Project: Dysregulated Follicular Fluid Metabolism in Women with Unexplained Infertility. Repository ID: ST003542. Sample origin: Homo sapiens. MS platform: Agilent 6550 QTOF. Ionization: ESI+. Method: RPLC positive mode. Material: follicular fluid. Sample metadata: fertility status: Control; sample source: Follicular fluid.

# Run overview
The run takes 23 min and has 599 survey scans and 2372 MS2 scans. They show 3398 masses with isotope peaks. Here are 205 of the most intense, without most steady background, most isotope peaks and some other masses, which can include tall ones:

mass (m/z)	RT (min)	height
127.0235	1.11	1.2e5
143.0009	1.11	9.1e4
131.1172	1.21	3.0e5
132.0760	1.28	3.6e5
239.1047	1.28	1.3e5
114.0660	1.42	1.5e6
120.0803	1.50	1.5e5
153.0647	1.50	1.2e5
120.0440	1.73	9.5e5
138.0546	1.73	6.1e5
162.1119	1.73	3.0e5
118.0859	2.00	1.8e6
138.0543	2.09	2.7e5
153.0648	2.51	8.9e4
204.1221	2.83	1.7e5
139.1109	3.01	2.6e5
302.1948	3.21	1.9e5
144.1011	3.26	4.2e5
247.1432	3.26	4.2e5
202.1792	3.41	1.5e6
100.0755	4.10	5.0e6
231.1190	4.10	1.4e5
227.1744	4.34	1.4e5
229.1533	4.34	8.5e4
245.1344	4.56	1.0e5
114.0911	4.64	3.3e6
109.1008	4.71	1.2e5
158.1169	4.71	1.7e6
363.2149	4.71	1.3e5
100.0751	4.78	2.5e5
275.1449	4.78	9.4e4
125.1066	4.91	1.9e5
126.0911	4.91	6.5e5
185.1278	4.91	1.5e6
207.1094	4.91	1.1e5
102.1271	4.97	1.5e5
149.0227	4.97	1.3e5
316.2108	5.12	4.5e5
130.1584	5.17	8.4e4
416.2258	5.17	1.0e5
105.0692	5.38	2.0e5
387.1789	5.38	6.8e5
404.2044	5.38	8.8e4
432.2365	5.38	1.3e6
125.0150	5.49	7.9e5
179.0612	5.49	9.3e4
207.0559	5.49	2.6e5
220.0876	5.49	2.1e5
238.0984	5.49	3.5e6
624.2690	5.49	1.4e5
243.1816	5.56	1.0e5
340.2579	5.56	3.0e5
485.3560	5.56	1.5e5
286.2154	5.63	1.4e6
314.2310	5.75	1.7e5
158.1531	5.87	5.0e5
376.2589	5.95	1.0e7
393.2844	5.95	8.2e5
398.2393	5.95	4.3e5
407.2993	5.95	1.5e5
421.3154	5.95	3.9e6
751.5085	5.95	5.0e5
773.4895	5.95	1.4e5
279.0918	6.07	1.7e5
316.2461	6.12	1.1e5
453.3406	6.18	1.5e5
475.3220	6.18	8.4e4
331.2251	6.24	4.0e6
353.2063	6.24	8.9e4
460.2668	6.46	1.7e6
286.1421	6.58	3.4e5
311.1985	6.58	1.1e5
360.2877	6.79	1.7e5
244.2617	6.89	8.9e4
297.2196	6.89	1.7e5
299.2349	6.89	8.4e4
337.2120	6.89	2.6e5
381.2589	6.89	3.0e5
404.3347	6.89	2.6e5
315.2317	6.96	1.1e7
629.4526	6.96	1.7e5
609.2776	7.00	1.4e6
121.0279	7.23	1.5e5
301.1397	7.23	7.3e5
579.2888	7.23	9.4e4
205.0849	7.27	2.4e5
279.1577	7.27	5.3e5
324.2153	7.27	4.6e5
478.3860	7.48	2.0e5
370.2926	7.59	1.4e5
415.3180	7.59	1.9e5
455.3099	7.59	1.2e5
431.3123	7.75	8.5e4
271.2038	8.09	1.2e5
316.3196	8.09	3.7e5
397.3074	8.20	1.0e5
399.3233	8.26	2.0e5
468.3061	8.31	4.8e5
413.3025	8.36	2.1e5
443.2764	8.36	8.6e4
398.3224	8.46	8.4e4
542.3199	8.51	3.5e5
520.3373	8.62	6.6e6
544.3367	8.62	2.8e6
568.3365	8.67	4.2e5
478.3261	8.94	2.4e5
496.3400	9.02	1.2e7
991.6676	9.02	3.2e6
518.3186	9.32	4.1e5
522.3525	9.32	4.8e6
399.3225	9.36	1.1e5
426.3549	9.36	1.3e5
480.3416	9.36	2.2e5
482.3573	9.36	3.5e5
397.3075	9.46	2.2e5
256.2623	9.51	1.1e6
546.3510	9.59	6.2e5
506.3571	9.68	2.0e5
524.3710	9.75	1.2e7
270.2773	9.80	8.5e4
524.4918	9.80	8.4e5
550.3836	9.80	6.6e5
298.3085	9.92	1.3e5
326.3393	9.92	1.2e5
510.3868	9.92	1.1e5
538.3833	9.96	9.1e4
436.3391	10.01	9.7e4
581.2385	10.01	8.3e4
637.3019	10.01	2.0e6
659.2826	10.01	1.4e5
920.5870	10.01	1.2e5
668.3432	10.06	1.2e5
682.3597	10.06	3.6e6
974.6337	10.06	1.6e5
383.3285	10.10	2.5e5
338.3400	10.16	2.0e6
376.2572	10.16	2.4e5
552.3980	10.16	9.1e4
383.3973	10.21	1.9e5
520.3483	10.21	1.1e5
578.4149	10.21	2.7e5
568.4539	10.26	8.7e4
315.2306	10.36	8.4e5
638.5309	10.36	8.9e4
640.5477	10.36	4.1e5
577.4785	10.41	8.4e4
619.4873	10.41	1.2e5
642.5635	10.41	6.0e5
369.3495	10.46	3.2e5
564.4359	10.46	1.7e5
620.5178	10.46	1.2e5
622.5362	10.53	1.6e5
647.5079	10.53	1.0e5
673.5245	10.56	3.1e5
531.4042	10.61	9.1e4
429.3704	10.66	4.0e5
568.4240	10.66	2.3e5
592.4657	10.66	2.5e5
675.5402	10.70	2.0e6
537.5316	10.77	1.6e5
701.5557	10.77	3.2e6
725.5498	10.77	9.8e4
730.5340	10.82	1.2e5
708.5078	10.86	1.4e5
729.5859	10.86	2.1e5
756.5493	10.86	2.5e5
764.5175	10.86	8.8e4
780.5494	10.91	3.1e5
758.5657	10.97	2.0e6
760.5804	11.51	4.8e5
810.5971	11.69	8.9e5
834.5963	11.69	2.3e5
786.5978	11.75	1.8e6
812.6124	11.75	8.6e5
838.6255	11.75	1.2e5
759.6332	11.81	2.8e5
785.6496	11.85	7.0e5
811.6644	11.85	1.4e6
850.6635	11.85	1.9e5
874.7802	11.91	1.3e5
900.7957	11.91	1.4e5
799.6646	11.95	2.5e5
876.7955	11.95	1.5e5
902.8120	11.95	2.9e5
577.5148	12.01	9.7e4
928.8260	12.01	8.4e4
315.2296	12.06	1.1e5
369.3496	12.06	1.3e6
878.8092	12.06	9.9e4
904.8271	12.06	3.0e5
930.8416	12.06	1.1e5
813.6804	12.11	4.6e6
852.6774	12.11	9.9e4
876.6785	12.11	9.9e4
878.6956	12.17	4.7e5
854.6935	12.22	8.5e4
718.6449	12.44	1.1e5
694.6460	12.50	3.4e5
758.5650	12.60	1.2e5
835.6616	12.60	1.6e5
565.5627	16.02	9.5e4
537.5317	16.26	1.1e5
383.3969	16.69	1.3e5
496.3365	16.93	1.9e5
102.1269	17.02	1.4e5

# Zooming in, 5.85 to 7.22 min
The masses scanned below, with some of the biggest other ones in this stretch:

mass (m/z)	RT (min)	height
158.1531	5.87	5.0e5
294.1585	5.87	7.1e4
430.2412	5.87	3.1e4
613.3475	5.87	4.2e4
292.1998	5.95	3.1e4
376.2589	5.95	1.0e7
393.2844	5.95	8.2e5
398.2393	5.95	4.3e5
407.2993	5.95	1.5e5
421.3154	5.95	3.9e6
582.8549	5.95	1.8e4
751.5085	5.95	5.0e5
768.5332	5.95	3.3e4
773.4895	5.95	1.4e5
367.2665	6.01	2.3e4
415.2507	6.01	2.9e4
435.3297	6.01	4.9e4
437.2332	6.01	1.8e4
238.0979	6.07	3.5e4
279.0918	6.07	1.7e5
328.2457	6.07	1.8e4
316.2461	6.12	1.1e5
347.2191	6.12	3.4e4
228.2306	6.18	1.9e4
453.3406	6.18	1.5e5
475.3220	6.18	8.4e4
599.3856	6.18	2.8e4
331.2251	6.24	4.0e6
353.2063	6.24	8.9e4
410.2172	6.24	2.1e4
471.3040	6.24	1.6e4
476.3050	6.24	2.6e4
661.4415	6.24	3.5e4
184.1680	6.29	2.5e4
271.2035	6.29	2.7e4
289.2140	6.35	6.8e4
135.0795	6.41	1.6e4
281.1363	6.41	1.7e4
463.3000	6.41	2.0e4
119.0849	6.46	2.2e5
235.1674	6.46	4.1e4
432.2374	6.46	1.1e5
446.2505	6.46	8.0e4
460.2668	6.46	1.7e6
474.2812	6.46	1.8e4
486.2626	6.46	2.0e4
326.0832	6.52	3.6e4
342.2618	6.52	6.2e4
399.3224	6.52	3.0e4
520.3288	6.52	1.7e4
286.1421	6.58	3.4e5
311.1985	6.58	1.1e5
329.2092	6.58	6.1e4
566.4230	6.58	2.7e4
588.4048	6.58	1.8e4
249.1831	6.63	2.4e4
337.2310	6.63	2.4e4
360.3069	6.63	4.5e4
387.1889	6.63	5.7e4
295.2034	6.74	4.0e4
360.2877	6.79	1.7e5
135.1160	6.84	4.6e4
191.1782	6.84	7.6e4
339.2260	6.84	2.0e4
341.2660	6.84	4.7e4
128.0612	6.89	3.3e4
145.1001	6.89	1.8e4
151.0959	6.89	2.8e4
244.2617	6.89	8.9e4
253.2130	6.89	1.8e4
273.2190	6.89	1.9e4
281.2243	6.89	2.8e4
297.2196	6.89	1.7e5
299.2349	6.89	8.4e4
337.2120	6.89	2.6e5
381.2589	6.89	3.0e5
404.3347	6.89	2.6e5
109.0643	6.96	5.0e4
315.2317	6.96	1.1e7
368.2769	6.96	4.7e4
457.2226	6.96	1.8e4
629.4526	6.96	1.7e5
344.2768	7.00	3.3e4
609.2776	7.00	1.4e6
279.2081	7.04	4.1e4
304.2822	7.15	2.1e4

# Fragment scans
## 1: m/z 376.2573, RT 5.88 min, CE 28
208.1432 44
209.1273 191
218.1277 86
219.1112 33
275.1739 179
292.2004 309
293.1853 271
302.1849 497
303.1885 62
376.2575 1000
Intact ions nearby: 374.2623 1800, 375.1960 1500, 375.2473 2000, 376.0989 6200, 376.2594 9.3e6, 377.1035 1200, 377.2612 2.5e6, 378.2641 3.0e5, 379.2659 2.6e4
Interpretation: Ion formula C21H34N3O3+; adduct and structure open. Class: Benzene and substituted derivatives.
Peak formulas, by exact mass:
208.1432: C11H18N3O+
209.1273: C11H17N2O2+
218.1277: C12H16N3O+
219.1112: C12H15N2O2+
275.1739: C16H23N2O2+
292.2004: C16H26N3O2+ (C5H8O lost)
293.1853: C16H25N2O3+ (C5H9N lost)
302.1849: C17H24N3O2+ (C4H10O lost)
376.2575: C21H34N3O3+ precursor

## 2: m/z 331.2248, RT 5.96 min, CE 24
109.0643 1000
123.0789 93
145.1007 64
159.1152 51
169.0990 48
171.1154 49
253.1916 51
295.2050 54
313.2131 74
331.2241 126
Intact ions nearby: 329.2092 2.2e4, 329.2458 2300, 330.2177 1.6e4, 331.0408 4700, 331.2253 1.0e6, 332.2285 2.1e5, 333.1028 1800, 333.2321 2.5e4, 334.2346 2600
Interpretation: Ion formula C21H31O3+; adduct and structure open. Class: Steroids and steroid derivatives.
Peak formulas, by exact mass:
109.0643: C7H9O+
123.0789: C8H11O+
145.1007: C11H13+
159.1152: C12H15+
171.1154: C13H15+
295.2050: C21H27O+ (2 H2O lost)
313.2131: C21H29O2+ (H2O lost)
331.2241: C21H31O3+ precursor

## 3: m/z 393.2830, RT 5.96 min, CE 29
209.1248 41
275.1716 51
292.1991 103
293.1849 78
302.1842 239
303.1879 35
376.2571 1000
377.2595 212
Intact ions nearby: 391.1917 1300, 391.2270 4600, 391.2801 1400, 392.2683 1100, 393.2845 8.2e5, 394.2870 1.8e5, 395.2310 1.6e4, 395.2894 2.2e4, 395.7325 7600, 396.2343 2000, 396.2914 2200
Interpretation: Elutes with scan 1, and the two masses fit one molecule, C21H33N3O3, as [M+H]+ there and [M+NH4]+ here. The ion is then C21H37N4O3+.
Peak formulas, by exact mass:
292.1991: C16H26N3O2+
293.1849: C16H25N2O3+
302.1842: C19H26O3+•
376.2571: C21H34N3O3+ (NH3 lost)
Candidates for C21H33N3O3 [M+NH4]+, with the chance of each:
CC(C)(C)C(=O)Nc1cc(NC(=O)C(C)(C)C)cc(NC(=O)C(C)(C)C)c1, p=55%
N-[3,5-bis(2-methylbutanoylamino)phenyl]-2-methylbutanamide, CCC(C)C(=O)Nc1cc(NC(=O)C(C)CC)cc(NC(=O)C(C)CC)c1, p=5%
something else, p=40%

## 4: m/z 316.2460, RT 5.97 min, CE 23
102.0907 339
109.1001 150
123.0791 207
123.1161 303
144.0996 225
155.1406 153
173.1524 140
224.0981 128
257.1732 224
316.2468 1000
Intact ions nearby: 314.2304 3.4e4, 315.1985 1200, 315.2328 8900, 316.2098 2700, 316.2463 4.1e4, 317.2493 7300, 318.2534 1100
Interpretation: Ion formula C17H34NO4+; adduct and structure open.
Peak formulas, by exact mass:
102.0907: C5H12NO+
109.1001: C8H13+
123.0791: C8H11O+
123.1161: C9H15+
173.1524: C10H21O2+
257.1732: C14H25O4+ (C3H9N lost)
316.2468: C17H34NO4+ precursor

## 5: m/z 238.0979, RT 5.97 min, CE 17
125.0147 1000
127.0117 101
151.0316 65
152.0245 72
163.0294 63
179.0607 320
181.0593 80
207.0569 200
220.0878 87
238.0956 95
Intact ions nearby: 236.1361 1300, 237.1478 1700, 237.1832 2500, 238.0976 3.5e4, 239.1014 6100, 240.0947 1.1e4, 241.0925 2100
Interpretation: Ion formula C13H17ClNO+; adduct and structure open. Class: Benzene and substituted derivatives.
Peak formulas, by exact mass:
125.0147: C7H6Cl+
152.0245: C8H7ClN+ (C5H10O lost)
163.0294: C10H8Cl+ (C3H9NO lost)
179.0607: C11H12Cl+ (C2H5NO lost)
207.0569: C12H12ClO+ (CH5N lost)
220.0878: C13H15ClN+ (H2O lost)
238.0956: C13H17ClNO+ precursor

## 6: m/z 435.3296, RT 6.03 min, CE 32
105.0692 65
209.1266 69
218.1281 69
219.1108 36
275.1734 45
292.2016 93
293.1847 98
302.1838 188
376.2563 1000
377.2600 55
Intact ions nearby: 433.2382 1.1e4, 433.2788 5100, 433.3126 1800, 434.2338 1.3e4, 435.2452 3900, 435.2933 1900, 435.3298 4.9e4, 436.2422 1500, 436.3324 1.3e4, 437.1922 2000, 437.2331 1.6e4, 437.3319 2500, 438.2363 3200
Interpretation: Ion formula C24H43N4O3+; adduct and structure open. This ion alone may not settle the call.
Peak formulas, by exact mass:
105.0692: C8H9+
209.1266: C11H17N2O2+
218.1281: C12H16N3O+
275.1734: C16H23N2O2+
293.1847: C16H25N2O3+
376.2563: C21H34N3O3+ (C3H9N lost)

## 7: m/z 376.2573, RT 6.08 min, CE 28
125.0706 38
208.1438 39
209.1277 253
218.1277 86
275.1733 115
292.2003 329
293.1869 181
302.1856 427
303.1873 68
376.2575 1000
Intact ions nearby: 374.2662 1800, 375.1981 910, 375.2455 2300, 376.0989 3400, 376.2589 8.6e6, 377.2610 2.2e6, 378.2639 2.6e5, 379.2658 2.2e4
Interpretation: Elutes with scan 3, and together they fit one molecule, C21H33N3O3, as [M+NH4]+ there and [M+H]+ here. So this ion is probably C21H34N3O3+.
Peak formulas, by exact mass:
125.0706: C6H9N2O+
208.1438: C11H18N3O+
209.1277: C11H17N2O2+
218.1277: C12H16N3O+
275.1733: C16H23N2O2+
292.2003: C16H26N3O2+ (C5H8O lost)
376.2575: C21H34N3O3+ precursor

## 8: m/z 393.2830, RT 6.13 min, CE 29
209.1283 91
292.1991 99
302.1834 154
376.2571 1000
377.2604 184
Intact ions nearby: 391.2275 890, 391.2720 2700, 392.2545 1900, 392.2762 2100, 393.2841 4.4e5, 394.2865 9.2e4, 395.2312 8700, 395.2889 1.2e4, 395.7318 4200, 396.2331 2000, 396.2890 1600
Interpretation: This mass peaks at the same time as that of scan 1, and the two masses fit one molecule, C21H33N3O3, as [M+H]+ there and [M+NH4]+ here. That would make the ion C21H37N4O3+.
Peak formulas, by exact mass:
292.1991: C16H26N3O2+
376.2571: C21H34N3O3+ (NH3 lost)
Candidates for C21H33N3O3 [M+NH4]+, with the chance of each:
CC(C)(C)C(=O)Nc1cc(NC(=O)C(C)(C)C)cc(NC(=O)C(C)(C)C)c1, p=55%
N-[3,5-bis(2-methylbutanoylamino)phenyl]-2-methylbutanamide, CCC(C)C(=O)Nc1cc(NC(=O)C(C)CC)cc(NC(=O)C(C)CC)c1, p=5%
something else, p=40%

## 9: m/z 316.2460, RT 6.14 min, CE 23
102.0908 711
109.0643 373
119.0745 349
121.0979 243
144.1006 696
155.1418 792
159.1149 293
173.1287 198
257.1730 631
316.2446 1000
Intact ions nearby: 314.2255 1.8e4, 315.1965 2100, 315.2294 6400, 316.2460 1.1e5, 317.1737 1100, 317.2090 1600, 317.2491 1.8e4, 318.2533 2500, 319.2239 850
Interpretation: Ion formula C17H34NO4+; adduct and structure open. Class: Fatty Acyls.
Peak formulas, by exact mass:
102.0908: C5H12NO+
109.0643: C7H9O+
144.1006: C7H14NO2+
155.1418: C10H19O+
159.1149: C12H15+
257.1730: C14H25O4+ (C3H9N lost)
316.2446: C17H34NO4+ precursor

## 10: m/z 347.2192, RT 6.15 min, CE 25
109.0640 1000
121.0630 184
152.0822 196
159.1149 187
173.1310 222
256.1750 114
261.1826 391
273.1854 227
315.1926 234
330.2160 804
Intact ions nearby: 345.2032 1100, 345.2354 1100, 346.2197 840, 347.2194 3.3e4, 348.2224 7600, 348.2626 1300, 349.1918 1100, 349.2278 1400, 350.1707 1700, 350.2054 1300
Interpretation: Ion formula C21H31O4+; adduct and structure open.
Peak formulas, by exact mass:
109.0640: C7H9O+
121.0630: C8H9O+
152.0822: C9H12O2+•
159.1149: C12H15+
173.1310: C13H17+
261.1826: C17H25O2+ (C4H6O2 lost)
315.1926: C20H27O3+ (CH4O lost)
330.2160: C21H30O3+•
Candidates for C21H30O4 [M+H]+, with the chance of each:
COC(=O)C1(O)CCC2C3CCC4=CC(=O)CCC4(C)C3CCC21C, p=5%
Algestone, CC(=O)C1(O)C(O)CC2C3CCC4=CC(=O)CCC4(C)C3CCC21C, p=5%
18-Hydroxy-11-deoxycorticosterone, CC12CCC(=O)C=C1CCC1C2CCC2(CO)C(C(=O)CO)CCC12, p=5%
something else, p=85%

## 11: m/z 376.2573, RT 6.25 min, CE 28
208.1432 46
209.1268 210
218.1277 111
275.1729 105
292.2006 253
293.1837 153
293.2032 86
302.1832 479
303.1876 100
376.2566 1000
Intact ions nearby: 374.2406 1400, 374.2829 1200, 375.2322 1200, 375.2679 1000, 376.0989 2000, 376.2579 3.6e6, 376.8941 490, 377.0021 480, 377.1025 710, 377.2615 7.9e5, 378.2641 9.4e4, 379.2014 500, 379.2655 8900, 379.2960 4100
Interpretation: This mass peaks at the same time as that of scan 3, and the two masses fit one molecule, C21H33N3O3, as [M+NH4]+ there and [M+H]+ here. So this ion is probably C21H34N3O3+.
Peak formulas, by exact mass:
208.1432: C11H18N3O+
209.1268: C11H17N2O2+
218.1277: C12H16N3O+
275.1729: C16H23N2O2+
292.2006: C16H26N3O2+ (C5H8O lost)
293.1837: C16H25N2O3+ (C5H9N lost)
302.1832: C17H24N3O2+ (C4H10O lost)
376.2566: C21H34N3O3+ precursor

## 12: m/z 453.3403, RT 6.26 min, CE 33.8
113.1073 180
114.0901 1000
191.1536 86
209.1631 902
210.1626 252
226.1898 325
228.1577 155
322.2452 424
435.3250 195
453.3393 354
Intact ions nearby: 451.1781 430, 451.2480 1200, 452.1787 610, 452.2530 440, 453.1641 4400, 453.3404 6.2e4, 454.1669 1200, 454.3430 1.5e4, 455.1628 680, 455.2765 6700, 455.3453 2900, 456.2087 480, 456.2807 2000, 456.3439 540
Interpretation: Ion formula C24H45N4O4+; adduct and structure open. Class: Lactams.
Peak formulas, by exact mass:
113.1073: C6H13N2+
114.0901: C6H12NO+
191.1536: C12H19N2+
209.1631: C12H21N2O+
226.1898: C12H24N3O+
228.1577: C12H22NO3+
322.2452: C18H32N3O2+
453.3393: C24H45N4O4+ precursor

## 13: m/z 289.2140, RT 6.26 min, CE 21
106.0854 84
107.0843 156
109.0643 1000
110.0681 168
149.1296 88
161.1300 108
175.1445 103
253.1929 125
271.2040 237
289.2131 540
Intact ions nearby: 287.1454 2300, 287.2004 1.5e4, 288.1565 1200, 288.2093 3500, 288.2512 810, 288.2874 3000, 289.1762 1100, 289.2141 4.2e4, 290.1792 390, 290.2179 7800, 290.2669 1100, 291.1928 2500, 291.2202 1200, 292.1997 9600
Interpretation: Ion formula C19H29O2+; adduct and structure open. Class: Steroids and steroid derivatives.
Peak formulas, by exact mass:
107.0843: C8H11+
109.0643: C7H9O+
253.1929: C19H25+ (2 H2O lost)
271.2040: C19H27O+ (H2O lost)
289.2131: C19H29O2+ precursor
Candidates for C19H28O2 [M+H]+, with the chance of each:
18-Methyl-19-nortestosterone, CCC12CCC3C4CCC(=O)C=C4CCC3C1CCC2O, p=10%
CC12CCC3C4CCC(=O)C=C4CCC3C1CCCC2O, p=7%
CC12CCC3C4CCC(=O)C=C4CCC3C1CCC(O)C2, p=7%
something else, p=76%

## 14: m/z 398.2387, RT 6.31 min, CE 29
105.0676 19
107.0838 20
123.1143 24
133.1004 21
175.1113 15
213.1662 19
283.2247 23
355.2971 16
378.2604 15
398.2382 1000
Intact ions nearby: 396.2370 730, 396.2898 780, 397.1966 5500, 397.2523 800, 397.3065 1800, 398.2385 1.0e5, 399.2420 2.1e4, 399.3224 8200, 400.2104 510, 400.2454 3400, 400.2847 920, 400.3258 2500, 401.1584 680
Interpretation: This mass peaks at the same time as that of scan 3, and together they fit one molecule, C21H33N3O3, as [M+NH4]+ there and [M+Na]+ here. Tentatively CC(C)(C)C(=O)Nc1cc(NC(=O)C(C)(C)C)cc(NC(=O)C(C)(C)C)c1 (C21H33N3O3, [M+Na]+). Class: Benzene and substituted derivatives. This ion alone may not settle the call.
Peak formulas, by exact mass:
107.0838: C8H11+
133.1004: C10H13+
175.1113: C12H15O+
283.2247: C17H31O3+
398.2382: C21H33N3NaO3+ precursor

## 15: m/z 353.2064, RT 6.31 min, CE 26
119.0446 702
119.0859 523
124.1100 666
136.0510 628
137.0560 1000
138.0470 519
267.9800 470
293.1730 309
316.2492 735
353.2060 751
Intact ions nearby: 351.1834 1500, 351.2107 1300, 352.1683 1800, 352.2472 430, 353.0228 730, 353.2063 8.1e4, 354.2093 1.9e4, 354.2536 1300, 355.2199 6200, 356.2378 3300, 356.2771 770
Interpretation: This mass peaks at the same time as that of scan 2, and the two masses fit one molecule, C21H30O3, as [M+H]+ there and [M+Na]+ here. The ion is then C21H30NaO3+.

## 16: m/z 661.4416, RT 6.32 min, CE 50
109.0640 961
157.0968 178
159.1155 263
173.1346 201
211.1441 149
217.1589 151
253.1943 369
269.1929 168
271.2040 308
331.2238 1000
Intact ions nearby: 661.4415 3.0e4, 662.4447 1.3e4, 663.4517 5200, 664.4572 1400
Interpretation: This mass peaks at the same time as that of scan 2, and the two masses fit one molecule, C21H30O3, as [M+H]+ there and [2M+H]+ here. Tentatively hydroxyprogesterone, CC(=O)C1(O)CCC2C3CCC4=CC(=O)CCC4(C)C3CCC21C (C21H30O3, [2M+H]+). Class: Steroids and steroid derivatives. This ion alone may not settle the call.
Peak formulas, by exact mass:
109.0640: C7H9O+
159.1155: C12H15+
253.1943: C19H25+
271.2040: C19H27O+
331.2238: C21H31O3+

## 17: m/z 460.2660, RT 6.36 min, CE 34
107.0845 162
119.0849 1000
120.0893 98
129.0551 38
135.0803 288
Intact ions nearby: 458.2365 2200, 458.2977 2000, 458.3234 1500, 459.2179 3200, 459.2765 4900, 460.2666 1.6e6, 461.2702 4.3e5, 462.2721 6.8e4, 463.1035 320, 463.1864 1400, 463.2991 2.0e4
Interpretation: Low-mass fragments fit 135.0803 C9H11O+, 119.0849 C9H11+, 107.0845 C8H11+.

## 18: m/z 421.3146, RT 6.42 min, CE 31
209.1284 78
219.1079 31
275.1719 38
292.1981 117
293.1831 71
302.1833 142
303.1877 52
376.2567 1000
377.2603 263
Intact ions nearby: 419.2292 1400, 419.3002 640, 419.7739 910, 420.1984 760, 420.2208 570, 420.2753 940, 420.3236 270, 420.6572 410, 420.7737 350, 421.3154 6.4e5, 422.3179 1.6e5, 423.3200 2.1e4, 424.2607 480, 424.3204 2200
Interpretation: Neutral losses: C2H7N to 376.2567. Ranked ion formulas (unconfirmed): C23H41N4O3+, score 0.35.

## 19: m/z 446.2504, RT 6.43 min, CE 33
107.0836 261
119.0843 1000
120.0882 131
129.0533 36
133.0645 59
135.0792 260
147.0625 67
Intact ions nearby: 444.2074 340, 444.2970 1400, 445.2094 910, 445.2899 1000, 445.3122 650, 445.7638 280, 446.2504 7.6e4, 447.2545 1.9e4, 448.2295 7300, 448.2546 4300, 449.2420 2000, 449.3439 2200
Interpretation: C25H36NO6+; most likely C25H32O6 as [M+NH4]+. No structure assigned.
Peak formulas, by exact mass:
119.0843: C9H11+
133.0645: C9H9O+
135.0792: C9H11O+
Candidates for C25H32O6 [M+NH4]+, with the chance of each:
Cc1ccc(C2OC(C(O)CO)C3OC(c4ccc(C)c(C)c4)OC(C)C3O2)cc1C, p=13%
Cc1ccc(C2OC3COC(c4ccc(C(C)C)cc4)OC3C(C(O)CO)O2)cc1C, p=9%
Cc1ccc(C2OCC3OC(c4ccc(C(C)C)cc4)OC(C(O)CO)C3O2)cc1C, p=5%
something else, p=73%

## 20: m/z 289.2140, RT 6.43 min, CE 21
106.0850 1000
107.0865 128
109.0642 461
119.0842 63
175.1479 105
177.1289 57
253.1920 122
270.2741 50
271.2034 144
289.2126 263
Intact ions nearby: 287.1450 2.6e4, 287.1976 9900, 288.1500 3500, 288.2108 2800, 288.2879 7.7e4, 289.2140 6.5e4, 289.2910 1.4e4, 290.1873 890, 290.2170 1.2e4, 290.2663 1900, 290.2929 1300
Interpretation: Tentative composition C19H29O2+.

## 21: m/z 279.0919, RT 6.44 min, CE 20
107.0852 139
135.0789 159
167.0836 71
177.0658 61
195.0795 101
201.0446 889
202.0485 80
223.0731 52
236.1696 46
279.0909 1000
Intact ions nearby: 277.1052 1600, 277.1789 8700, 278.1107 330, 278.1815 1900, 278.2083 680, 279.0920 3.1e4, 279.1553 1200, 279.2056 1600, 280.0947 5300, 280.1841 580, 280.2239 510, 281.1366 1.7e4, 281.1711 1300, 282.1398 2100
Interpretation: Tentatively Triphenylphosphine oxide, O=P(c1ccccc1)(c1ccccc1)c1ccccc1 (C18H15OP, [M+H]+). Class: Benzene and substituted derivatives.
Peak formulas, by exact mass:
201.0446: C12H10OP+ (C6H6 lost)
279.0909: C18H16OP+ precursor
Candidates for C18H15OP [M+H]+, with the chance of each:
Triphenylphosphine oxide, O=P(c1ccccc1)(c1ccccc1)c1ccccc1, p=61%
something else, p=39%

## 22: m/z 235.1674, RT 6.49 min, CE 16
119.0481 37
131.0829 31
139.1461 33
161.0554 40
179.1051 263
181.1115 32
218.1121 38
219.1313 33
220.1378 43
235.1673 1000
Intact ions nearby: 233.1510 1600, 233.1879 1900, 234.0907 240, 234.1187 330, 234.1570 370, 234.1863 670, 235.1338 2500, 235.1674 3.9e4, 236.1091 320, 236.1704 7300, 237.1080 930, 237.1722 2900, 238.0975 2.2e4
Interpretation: Ion formula C15H23O2+; adduct and structure open.

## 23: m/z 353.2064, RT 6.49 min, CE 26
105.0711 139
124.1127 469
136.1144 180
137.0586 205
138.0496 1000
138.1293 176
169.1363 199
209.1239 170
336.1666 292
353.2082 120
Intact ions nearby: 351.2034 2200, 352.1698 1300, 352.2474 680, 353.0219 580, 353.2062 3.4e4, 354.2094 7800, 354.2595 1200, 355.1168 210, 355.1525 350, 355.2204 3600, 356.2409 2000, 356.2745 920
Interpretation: Comes out with scan 16, and the two masses fit one molecule, C21H30O3, as [2M+H]+ there and [M+Na]+ here. That would make the ion C21H30NaO3+.

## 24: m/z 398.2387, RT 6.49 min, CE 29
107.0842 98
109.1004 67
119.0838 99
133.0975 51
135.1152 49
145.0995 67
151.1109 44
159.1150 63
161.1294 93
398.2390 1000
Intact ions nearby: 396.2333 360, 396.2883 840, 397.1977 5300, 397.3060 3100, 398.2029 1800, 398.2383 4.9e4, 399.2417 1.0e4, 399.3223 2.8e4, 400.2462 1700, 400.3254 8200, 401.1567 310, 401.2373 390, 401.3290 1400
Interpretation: This mass peaks at the same time as that of scan 3, and the two masses fit one molecule, C21H33N3O3, as [M+NH4]+ there and [M+Na]+ here. Tentatively CC(C)(C)C(=O)Nc1cc(NC(=O)C(C)(C)C)cc(NC(=O)C(C)(C)C)c1 (C21H33N3O3, [M+Na]+). Class: Benzene and substituted derivatives. This ion alone may not settle the call.
Peak formulas, by exact mass:
107.0842: C8H11+
109.1004: C8H13+
119.0838: C9H11+
135.1152: C10H15+
145.0995: C11H13+
151.1109: C10H15O+
159.1150: C12H15+
398.2390: C21H33N3NaO3+ precursor

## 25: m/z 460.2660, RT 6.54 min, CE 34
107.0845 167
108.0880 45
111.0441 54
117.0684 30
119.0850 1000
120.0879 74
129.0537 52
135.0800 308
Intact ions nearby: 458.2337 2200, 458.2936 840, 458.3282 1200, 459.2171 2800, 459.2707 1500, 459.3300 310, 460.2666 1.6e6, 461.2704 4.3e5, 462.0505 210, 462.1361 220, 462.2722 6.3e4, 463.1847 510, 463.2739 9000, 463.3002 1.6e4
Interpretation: Low-mass fragments fit 135.0800 C9H11O+, 119.0850 C9H11+, 111.0441 C6H7O2+, 107.0845 C8H11+.

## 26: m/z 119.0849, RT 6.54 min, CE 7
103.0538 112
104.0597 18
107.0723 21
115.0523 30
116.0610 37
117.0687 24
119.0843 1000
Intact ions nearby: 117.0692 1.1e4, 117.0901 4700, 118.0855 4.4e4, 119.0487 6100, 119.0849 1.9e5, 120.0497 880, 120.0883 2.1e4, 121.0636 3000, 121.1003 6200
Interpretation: Ion formula C9H11+; adduct and structure open. This scan alone may not settle the call.

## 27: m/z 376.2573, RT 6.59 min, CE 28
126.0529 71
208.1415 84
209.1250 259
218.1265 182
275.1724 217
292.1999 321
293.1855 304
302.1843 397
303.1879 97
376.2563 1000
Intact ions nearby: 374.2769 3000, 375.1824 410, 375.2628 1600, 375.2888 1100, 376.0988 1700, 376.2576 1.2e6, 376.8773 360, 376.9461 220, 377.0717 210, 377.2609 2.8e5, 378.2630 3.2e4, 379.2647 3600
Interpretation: This mass peaks at the same time as that of scan 3, and together they fit one molecule, C21H33N3O3, as [M+NH4]+ there and [M+H]+ here. Tentatively CC(C)(C)C(=O)Nc1cc(NC(=O)C(C)(C)C)cc(NC(=O)C(C)(C)C)c1 (C21H33N3O3, [M+H]+). Class: Benzene and substituted derivatives.
Peak formulas, by exact mass:
218.1265: C12H16N3O+
275.1724: C16H23N2O2+
292.1999: C16H26N3O2+ (C5H8O lost)
293.1855: C16H25N2O3+ (C5H9N lost)
302.1843: C17H24N3O2+ (C4H10O lost)
376.2563: C21H34N3O3+ precursor
Candidates for C21H33N3O3 [M+H]+, with the chance of each:
CC(C)(C)C(=O)Nc1cc(NC(=O)C(C)(C)C)cc(NC(=O)C(C)(C)C)c1, p=51%
something else, p=49%

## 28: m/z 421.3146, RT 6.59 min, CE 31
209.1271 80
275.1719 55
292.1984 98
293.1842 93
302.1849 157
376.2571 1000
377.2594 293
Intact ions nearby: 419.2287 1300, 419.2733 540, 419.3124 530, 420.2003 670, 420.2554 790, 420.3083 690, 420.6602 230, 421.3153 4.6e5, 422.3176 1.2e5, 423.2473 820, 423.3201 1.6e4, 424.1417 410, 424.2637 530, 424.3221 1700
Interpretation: Neutral losses: C2H7N to 376.2571. Ranked ion formulas (unconfirmed): C23H41N4O3+, score 0.54. If right, neutral C23H40N4O3, [M+H]+. Under C23H41N4O3+: peaks explained: 376.2571 C21H34N3O3+, 293.1842 C16H25N2O3+, 292.1984 C16H26N3O2+, 275.1719 C16H23N2O2+, 209.1271 C11H17N2O2+.

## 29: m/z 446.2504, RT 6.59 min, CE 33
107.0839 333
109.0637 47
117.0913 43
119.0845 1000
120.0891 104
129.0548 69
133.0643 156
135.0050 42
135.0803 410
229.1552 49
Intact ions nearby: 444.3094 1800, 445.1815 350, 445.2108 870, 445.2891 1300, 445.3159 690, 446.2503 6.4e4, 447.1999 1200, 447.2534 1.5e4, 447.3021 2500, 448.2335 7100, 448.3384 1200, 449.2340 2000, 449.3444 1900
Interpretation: C25H36NO6+; most likely C25H32O6 as [M+NH4]+. No structure assigned.
Peak formulas, by exact mass:
107.0839: C8H11+
109.0637: C7H9O+
119.0845: C9H11+
133.0643: C9H9O+
135.0803: C9H11O+
Candidates for C25H32O6 [M+NH4]+, with the chance of each:
Cc1ccc(C2OC(C(O)CO)C3OC(c4ccc(C)c(C)c4)OC(C)C3O2)cc1C, p=13%
Cc1ccc(C2OC3COC(c4ccc(C(C)C)cc4)OC3C(C(O)CO)O2)cc1C, p=9%
Cc1ccc(C2OCC3OC(c4ccc(C(C)C)cc4)OC(C(O)CO)C3O2)cc1C, p=5%
something else, p=73%

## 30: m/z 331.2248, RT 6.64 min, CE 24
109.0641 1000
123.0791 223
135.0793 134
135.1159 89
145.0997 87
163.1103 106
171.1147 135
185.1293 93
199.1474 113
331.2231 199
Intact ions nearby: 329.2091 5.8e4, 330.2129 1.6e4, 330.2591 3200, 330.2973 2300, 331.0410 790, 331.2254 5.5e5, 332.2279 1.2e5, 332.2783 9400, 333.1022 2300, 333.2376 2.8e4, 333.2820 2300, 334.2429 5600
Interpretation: This mass peaks at the same time as that of scan 16, and together they fit one molecule, C21H30O3, as [2M+H]+ there and [M+H]+ here. Tentatively hydroxyprogesterone, CC(=O)C1(O)CCC2C3CCC4=CC(=O)CCC4(C)C3CCC21C (C21H30O3, [M+H]+). Class: Steroids and steroid derivatives.
Peak formulas, by exact mass:
109.0641: C7H9O+
123.0791: C8H11O+
135.0793: C9H11O+
135.1159: C10H15+
145.0997: C11H13+
163.1103: C11H15O+
171.1147: C13H15+
199.1474: C15H19+
331.2231: C21H31O3+ precursor
Candidates for C21H30O3 [M+H]+, with the chance of each:
hydroxyprogesterone, CC(=O)C1(O)CCC2C3CCC4=CC(=O)CCC4(C)C3CCC21C, p=54%
16alpha-hydroxyprogesterone, CC(=O)C1C(O)CC2C3CCC4=CC(=O)CCC4(C)C3CCC21C, p=11%
CC(=O)C1CCC2(O)C3CCC4=CC(=O)CCC4(C)C3CCC12C, p=5%
CC(=O)C1(O)CC(C)C2C3CCC4=CC(=O)CCC4C3CCC21C, p=5%
15beta-Hydroxyprogesterone, CC(=O)C1CC(O)C2C3CCC4=CC(=O)CCC4(C)C3CCC12C, p=3%
something else, p=22%

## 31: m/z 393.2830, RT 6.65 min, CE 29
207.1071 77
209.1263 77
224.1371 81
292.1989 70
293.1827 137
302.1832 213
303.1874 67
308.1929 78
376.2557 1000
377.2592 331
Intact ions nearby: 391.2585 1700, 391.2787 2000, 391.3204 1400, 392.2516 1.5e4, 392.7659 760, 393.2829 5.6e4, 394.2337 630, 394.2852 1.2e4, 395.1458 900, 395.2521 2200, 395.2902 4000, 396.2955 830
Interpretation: This mass peaks at the same time as that of scan 14, and the two masses fit one molecule, C21H33N3O3, as [M+Na]+ there and [M+NH4]+ here. The ion is then C21H37N4O3+.
Peak formulas, by exact mass:
209.1263: C11H17N2O2+
224.1371: C11H18N3O2+
292.1989: C16H26N3O2+
293.1827: C16H25N2O3+
376.2557: C21H34N3O3+ (NH3 lost)
Candidates for C21H33N3O3 [M+NH4]+, with the chance of each:
CC(C)(C)C(=O)Nc1cc(NC(=O)C(C)(C)C)cc(NC(=O)C(C)(C)C)c1, p=53%
N-[3,5-bis(2-methylbutanoylamino)phenyl]-2-methylbutanamide, CCC(C)C(=O)Nc1cc(NC(=O)C(C)CC)cc(NC(=O)C(C)CC)c1, p=5%
something else, p=42%

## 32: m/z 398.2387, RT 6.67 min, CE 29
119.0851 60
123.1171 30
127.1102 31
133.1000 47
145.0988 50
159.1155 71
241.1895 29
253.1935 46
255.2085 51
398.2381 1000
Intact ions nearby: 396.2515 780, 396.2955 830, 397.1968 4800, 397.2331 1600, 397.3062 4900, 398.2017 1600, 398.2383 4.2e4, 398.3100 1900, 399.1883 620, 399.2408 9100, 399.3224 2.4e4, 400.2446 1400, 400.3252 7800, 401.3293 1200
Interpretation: Elutes with scan 27, and the two masses fit one molecule, C21H33N3O3, as [M+H]+ there and [M+Na]+ here. Tentatively CC(C)(C)C(=O)Nc1cc(NC(=O)C(C)(C)C)cc(NC(=O)C(C)(C)C)c1 (C21H33N3O3, [M+Na]+). Class: Benzene and substituted derivatives. This ion alone may not settle the call.
Peak formulas, by exact mass:
119.0851: C9H11+
127.1102: C8H15O+
133.1000: C10H13+
159.1155: C12H15+
241.1895: C13H25N2O2+
253.1935: C19H25+
255.2085: C19H27+
398.2381: C21H33N3NaO3+ precursor

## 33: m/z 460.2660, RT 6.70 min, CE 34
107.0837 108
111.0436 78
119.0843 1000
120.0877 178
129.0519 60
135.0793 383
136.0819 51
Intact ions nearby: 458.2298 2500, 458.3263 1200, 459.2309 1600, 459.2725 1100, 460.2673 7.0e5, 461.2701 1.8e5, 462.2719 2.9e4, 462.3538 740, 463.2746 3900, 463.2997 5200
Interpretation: Tentative composition C26H38NO6+. This scan alone may not settle the call.
Peak formulas, by exact mass:
111.0436: C6H7O2+
119.0843: C9H11+
135.0793: C9H11O+

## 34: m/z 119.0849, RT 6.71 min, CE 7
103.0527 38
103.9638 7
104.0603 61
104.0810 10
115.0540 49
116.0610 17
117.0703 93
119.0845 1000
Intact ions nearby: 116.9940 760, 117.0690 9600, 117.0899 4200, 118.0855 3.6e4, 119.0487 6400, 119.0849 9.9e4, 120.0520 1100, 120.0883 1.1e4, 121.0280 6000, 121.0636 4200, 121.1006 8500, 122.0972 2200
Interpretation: Comes out with scan 33, which has this ion among its fragments, so it may be a piece broken off in the ion source. From this scan alone: Ion formula C9H11+; adduct and structure open. This scan alone may not settle the call.

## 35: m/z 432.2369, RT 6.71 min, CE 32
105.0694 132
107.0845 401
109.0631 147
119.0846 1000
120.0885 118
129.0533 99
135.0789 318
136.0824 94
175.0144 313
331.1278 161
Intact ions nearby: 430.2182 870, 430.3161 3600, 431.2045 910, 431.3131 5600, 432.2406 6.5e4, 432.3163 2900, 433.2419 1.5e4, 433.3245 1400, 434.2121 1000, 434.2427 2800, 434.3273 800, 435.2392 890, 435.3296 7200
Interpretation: Tentative composition C24H34NO6+.
Peak formulas, by exact mass:
105.0694: C8H9+
107.0845: C8H11+
109.0631: C7H9O+
119.0846: C9H11+
129.0533: C6H9O3+
135.0789: C9H11O+

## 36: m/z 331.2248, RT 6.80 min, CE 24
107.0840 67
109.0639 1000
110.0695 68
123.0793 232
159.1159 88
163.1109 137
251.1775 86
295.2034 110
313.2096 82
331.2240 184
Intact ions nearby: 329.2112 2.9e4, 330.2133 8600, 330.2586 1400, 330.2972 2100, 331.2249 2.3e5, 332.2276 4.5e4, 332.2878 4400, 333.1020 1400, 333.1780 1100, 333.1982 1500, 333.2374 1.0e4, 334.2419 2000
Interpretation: This mass peaks at the same time as that of scan 16, and the two masses fit one molecule, C21H30O3, as [2M+H]+ there and [M+H]+ here. Tentatively hydroxyprogesterone, CC(=O)C1(O)CCC2C3CCC4=CC(=O)CCC4(C)C3CCC21C (C21H30O3, [M+H]+). Class: Steroids and steroid derivatives.
Peak formulas, by exact mass:
107.0840: C8H11+
109.0639: C7H9O+
123.0793: C8H11O+
159.1159: C12H15+
163.1109: C11H15O+
251.1775: C19H23+
295.2034: C21H27O+ (2 H2O lost)
331.2240: C21H31O3+ precursor
Candidates for C21H30O3 [M+H]+, with the chance of each:
hydroxyprogesterone, CC(=O)C1(O)CCC2C3CCC4=CC(=O)CCC4(C)C3CCC21C, p=54%
16alpha-hydroxyprogesterone, CC(=O)C1C(O)CC2C3CCC4=CC(=O)CCC4(C)C3CCC21C, p=11%
CC(=O)C1CCC2(O)C3CCC4=CC(=O)CCC4(C)C3CCC12C, p=5%
CC(=O)C1(O)CC(C)C2C3CCC4=CC(=O)CCC4C3CCC21C, p=5%
15beta-Hydroxyprogesterone, CC(=O)C1CC(O)C2C3CCC4=CC(=O)CCC4(C)C3CCC12C, p=3%
something else, p=22%

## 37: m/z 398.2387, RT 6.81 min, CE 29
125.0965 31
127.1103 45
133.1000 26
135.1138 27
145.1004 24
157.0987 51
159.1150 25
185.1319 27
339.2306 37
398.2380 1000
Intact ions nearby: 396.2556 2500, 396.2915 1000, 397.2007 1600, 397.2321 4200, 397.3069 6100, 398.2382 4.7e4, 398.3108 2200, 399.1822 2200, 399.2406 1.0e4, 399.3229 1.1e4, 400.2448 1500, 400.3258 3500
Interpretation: This mass peaks at the same time as that of scan 27, and the two masses fit one molecule, C21H33N3O3, as [M+H]+ there and [M+Na]+ here. So this ion is probably C21H33N3NaO3+.
Peak formulas, by exact mass:
127.1103: C8H15O+
133.1000: C10H13+
145.1004: C11H13+
159.1150: C12H15+
185.1319: C14H17+
398.2380: C21H33N3NaO3+ precursor

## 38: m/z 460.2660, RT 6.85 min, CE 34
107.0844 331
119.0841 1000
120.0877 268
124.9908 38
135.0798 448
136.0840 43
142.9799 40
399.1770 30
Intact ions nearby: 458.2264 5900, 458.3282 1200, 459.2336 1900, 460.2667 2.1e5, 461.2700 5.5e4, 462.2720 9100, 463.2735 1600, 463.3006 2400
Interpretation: Tentative composition C26H38NO6+. This scan alone may not settle the call.
Peak formulas, by exact mass:
107.0844: C8H11+
119.0841: C9H11+
135.0798: C9H11O+

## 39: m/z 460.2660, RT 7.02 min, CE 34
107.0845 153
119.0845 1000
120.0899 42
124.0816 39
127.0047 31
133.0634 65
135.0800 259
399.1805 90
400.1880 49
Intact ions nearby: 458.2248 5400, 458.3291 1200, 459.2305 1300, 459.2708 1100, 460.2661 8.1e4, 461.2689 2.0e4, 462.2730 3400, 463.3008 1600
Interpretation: Tentative composition C26H38NO6+. This scan alone may not settle the call.
Peak formulas, by exact mass:
107.0845: C8H11+
119.0845: C9H11+
133.0634: C9H9O+
135.0800: C9H11O+

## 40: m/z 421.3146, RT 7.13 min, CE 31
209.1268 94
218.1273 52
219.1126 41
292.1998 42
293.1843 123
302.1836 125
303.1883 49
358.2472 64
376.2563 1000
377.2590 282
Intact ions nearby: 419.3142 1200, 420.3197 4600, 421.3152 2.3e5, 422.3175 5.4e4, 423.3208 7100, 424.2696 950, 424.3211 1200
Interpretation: Neutral losses: C2H7N to 376.2563. Ranked ion formulas (unconfirmed): C23H41N4O3+, score 0.33.

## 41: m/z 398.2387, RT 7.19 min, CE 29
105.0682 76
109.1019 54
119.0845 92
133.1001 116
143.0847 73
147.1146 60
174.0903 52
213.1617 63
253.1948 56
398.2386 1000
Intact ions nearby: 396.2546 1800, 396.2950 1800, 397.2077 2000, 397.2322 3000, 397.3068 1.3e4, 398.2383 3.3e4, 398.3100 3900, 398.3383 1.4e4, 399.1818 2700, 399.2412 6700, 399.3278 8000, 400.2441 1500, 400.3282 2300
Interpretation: This mass peaks at the same time as that of scan 27, and the two masses fit one molecule, C21H33N3O3, as [M+H]+ there and [M+Na]+ here. Tentatively CC(C)(C)C(=O)Nc1cc(NC(=O)C(C)(C)C)cc(NC(=O)C(C)(C)C)c1 (C21H33N3O3, [M+Na]+). Class: Benzene and substituted derivatives. This ion alone may not settle the call.
Peak formulas, by exact mass:
119.0845: C9H11+
133.1001: C10H13+
143.0847: C11H11+
174.0903: C11H12NO+
213.1617: C16H21+
253.1948: C19H25+
398.2386: C21H33N3NaO3+ precursor

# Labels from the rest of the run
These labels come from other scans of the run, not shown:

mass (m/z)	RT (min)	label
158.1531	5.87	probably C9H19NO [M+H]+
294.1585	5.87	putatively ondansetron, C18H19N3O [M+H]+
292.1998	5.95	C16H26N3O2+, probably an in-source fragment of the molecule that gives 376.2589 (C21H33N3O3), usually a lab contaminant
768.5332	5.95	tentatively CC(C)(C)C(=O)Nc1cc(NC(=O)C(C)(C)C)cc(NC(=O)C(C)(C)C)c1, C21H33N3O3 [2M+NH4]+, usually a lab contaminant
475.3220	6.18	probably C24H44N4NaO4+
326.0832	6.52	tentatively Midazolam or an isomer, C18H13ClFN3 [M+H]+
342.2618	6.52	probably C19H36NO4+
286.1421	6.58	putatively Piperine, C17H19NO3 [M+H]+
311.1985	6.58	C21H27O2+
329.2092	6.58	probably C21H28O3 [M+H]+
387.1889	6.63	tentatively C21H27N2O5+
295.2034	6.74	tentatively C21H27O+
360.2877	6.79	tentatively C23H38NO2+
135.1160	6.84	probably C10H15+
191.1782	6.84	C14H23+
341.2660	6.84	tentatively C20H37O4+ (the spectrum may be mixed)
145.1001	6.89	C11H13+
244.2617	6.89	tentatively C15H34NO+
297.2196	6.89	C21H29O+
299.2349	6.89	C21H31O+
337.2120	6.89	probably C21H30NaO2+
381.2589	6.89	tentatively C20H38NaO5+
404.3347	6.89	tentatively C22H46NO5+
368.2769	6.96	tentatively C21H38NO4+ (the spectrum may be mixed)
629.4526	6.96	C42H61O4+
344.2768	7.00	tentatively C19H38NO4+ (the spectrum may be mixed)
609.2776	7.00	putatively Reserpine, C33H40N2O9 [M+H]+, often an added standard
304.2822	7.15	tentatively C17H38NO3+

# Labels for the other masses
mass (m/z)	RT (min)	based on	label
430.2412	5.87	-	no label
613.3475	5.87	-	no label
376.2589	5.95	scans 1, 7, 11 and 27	tentatively CC(C)(C)C(=O)Nc1cc(NC(=O)C(C)(C)C)cc(NC(=O)C(C)(C)C)c1, C21H33N3O3 [M+H]+, usually a lab contaminant
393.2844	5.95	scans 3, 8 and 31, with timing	probably [M+NH4]+ of the molecule that gives 376.2589 (C21H33N3O3), usually a lab contaminant
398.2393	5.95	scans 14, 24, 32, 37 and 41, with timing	probably [M+Na]+ of the molecule that gives 376.2589 (C21H33N3O3), usually a lab contaminant
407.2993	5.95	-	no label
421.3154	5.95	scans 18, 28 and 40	no label
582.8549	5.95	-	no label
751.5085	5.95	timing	probably [2M+H]+ of the molecule that gives 376.2589 (C21H33N3O3), usually a lab contaminant
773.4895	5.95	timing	probably [2M+Na]+ of the molecule that gives 376.2589 (C21H33N3O3), usually a lab contaminant
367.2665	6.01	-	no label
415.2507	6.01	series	likely an ethoxylated polymer, in a series 44.026 Da apart in neutral mass
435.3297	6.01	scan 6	probably C24H43N4O3+
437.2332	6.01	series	likely an ethoxylated polymer, in a series 44.026 Da apart in neutral mass
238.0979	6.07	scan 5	C13H17ClNO+
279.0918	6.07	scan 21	tentatively Triphenylphosphine oxide, C18H15OP [M+H]+, usually a lab contaminant
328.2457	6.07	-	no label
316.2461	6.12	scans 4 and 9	C17H34NO4+
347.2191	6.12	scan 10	C21H31O4+
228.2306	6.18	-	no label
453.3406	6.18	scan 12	C24H45N4O4+
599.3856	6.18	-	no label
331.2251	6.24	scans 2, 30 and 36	tentatively hydroxyprogesterone, C21H30O3 [M+H]+
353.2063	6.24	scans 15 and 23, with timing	probably [M+Na]+ of the molecule that gives 331.2251 (tentatively hydroxyprogesterone)
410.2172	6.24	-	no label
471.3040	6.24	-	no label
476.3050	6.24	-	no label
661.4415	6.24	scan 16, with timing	probably [2M+H]+ of the molecule that gives 331.2251 (tentatively hydroxyprogesterone)
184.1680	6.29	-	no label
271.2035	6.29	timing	probably an in-source fragment of the molecule that gives 289.2140 (C19H29O2+)
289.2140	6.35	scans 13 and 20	C19H29O2+
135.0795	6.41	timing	probably an in-source fragment of the molecule that gives 446.2505 (C25H32O6)
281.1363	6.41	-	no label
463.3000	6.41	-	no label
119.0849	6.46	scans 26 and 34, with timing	C9H11+, probably an in-source fragment of the molecule that gives 432.2374 (tentatively C24H34NO6+)
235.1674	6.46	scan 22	probably C15H23O2+
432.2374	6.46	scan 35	tentatively C24H34NO6+
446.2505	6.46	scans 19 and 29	probably C25H32O6 [M+NH4]+
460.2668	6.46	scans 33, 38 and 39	tentatively C26H38NO6+
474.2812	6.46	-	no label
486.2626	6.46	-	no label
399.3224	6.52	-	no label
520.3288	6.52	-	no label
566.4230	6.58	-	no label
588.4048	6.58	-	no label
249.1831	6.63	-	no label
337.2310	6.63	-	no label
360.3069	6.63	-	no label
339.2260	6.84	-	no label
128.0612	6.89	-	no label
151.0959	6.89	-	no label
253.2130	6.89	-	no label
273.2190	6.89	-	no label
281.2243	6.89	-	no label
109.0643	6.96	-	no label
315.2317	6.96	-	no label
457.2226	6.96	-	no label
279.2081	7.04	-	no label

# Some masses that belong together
- At 5.95 min, 6 masses probably come from one molecule, tentatively CC(C)(C)C(=O)Nc1cc(NC(=O)C(C)(C)C)cc(NC(=O)C(C)(C)C)c1 (C21H33N3O3), usually a lab contaminant: 376.2589 [M+H]+, 398.2393 [M+Na]+, 393.2844 [M+NH4]+, 751.5085 [2M+H]+, 773.4895 [2M+Na]+ and 292.1998 fragment.
- At 6.24 min, 3 masses probably come from one molecule, tentatively hydroxyprogesterone (C21H30O3): 331.2251 [M+H]+, 353.2063 [M+Na]+ and 661.4415 [2M+H]+.
- At 6.46 min, 2 masses probably come from one molecule, C25H32O6: 446.2505 [M+NH4]+ and 135.0795 fragment.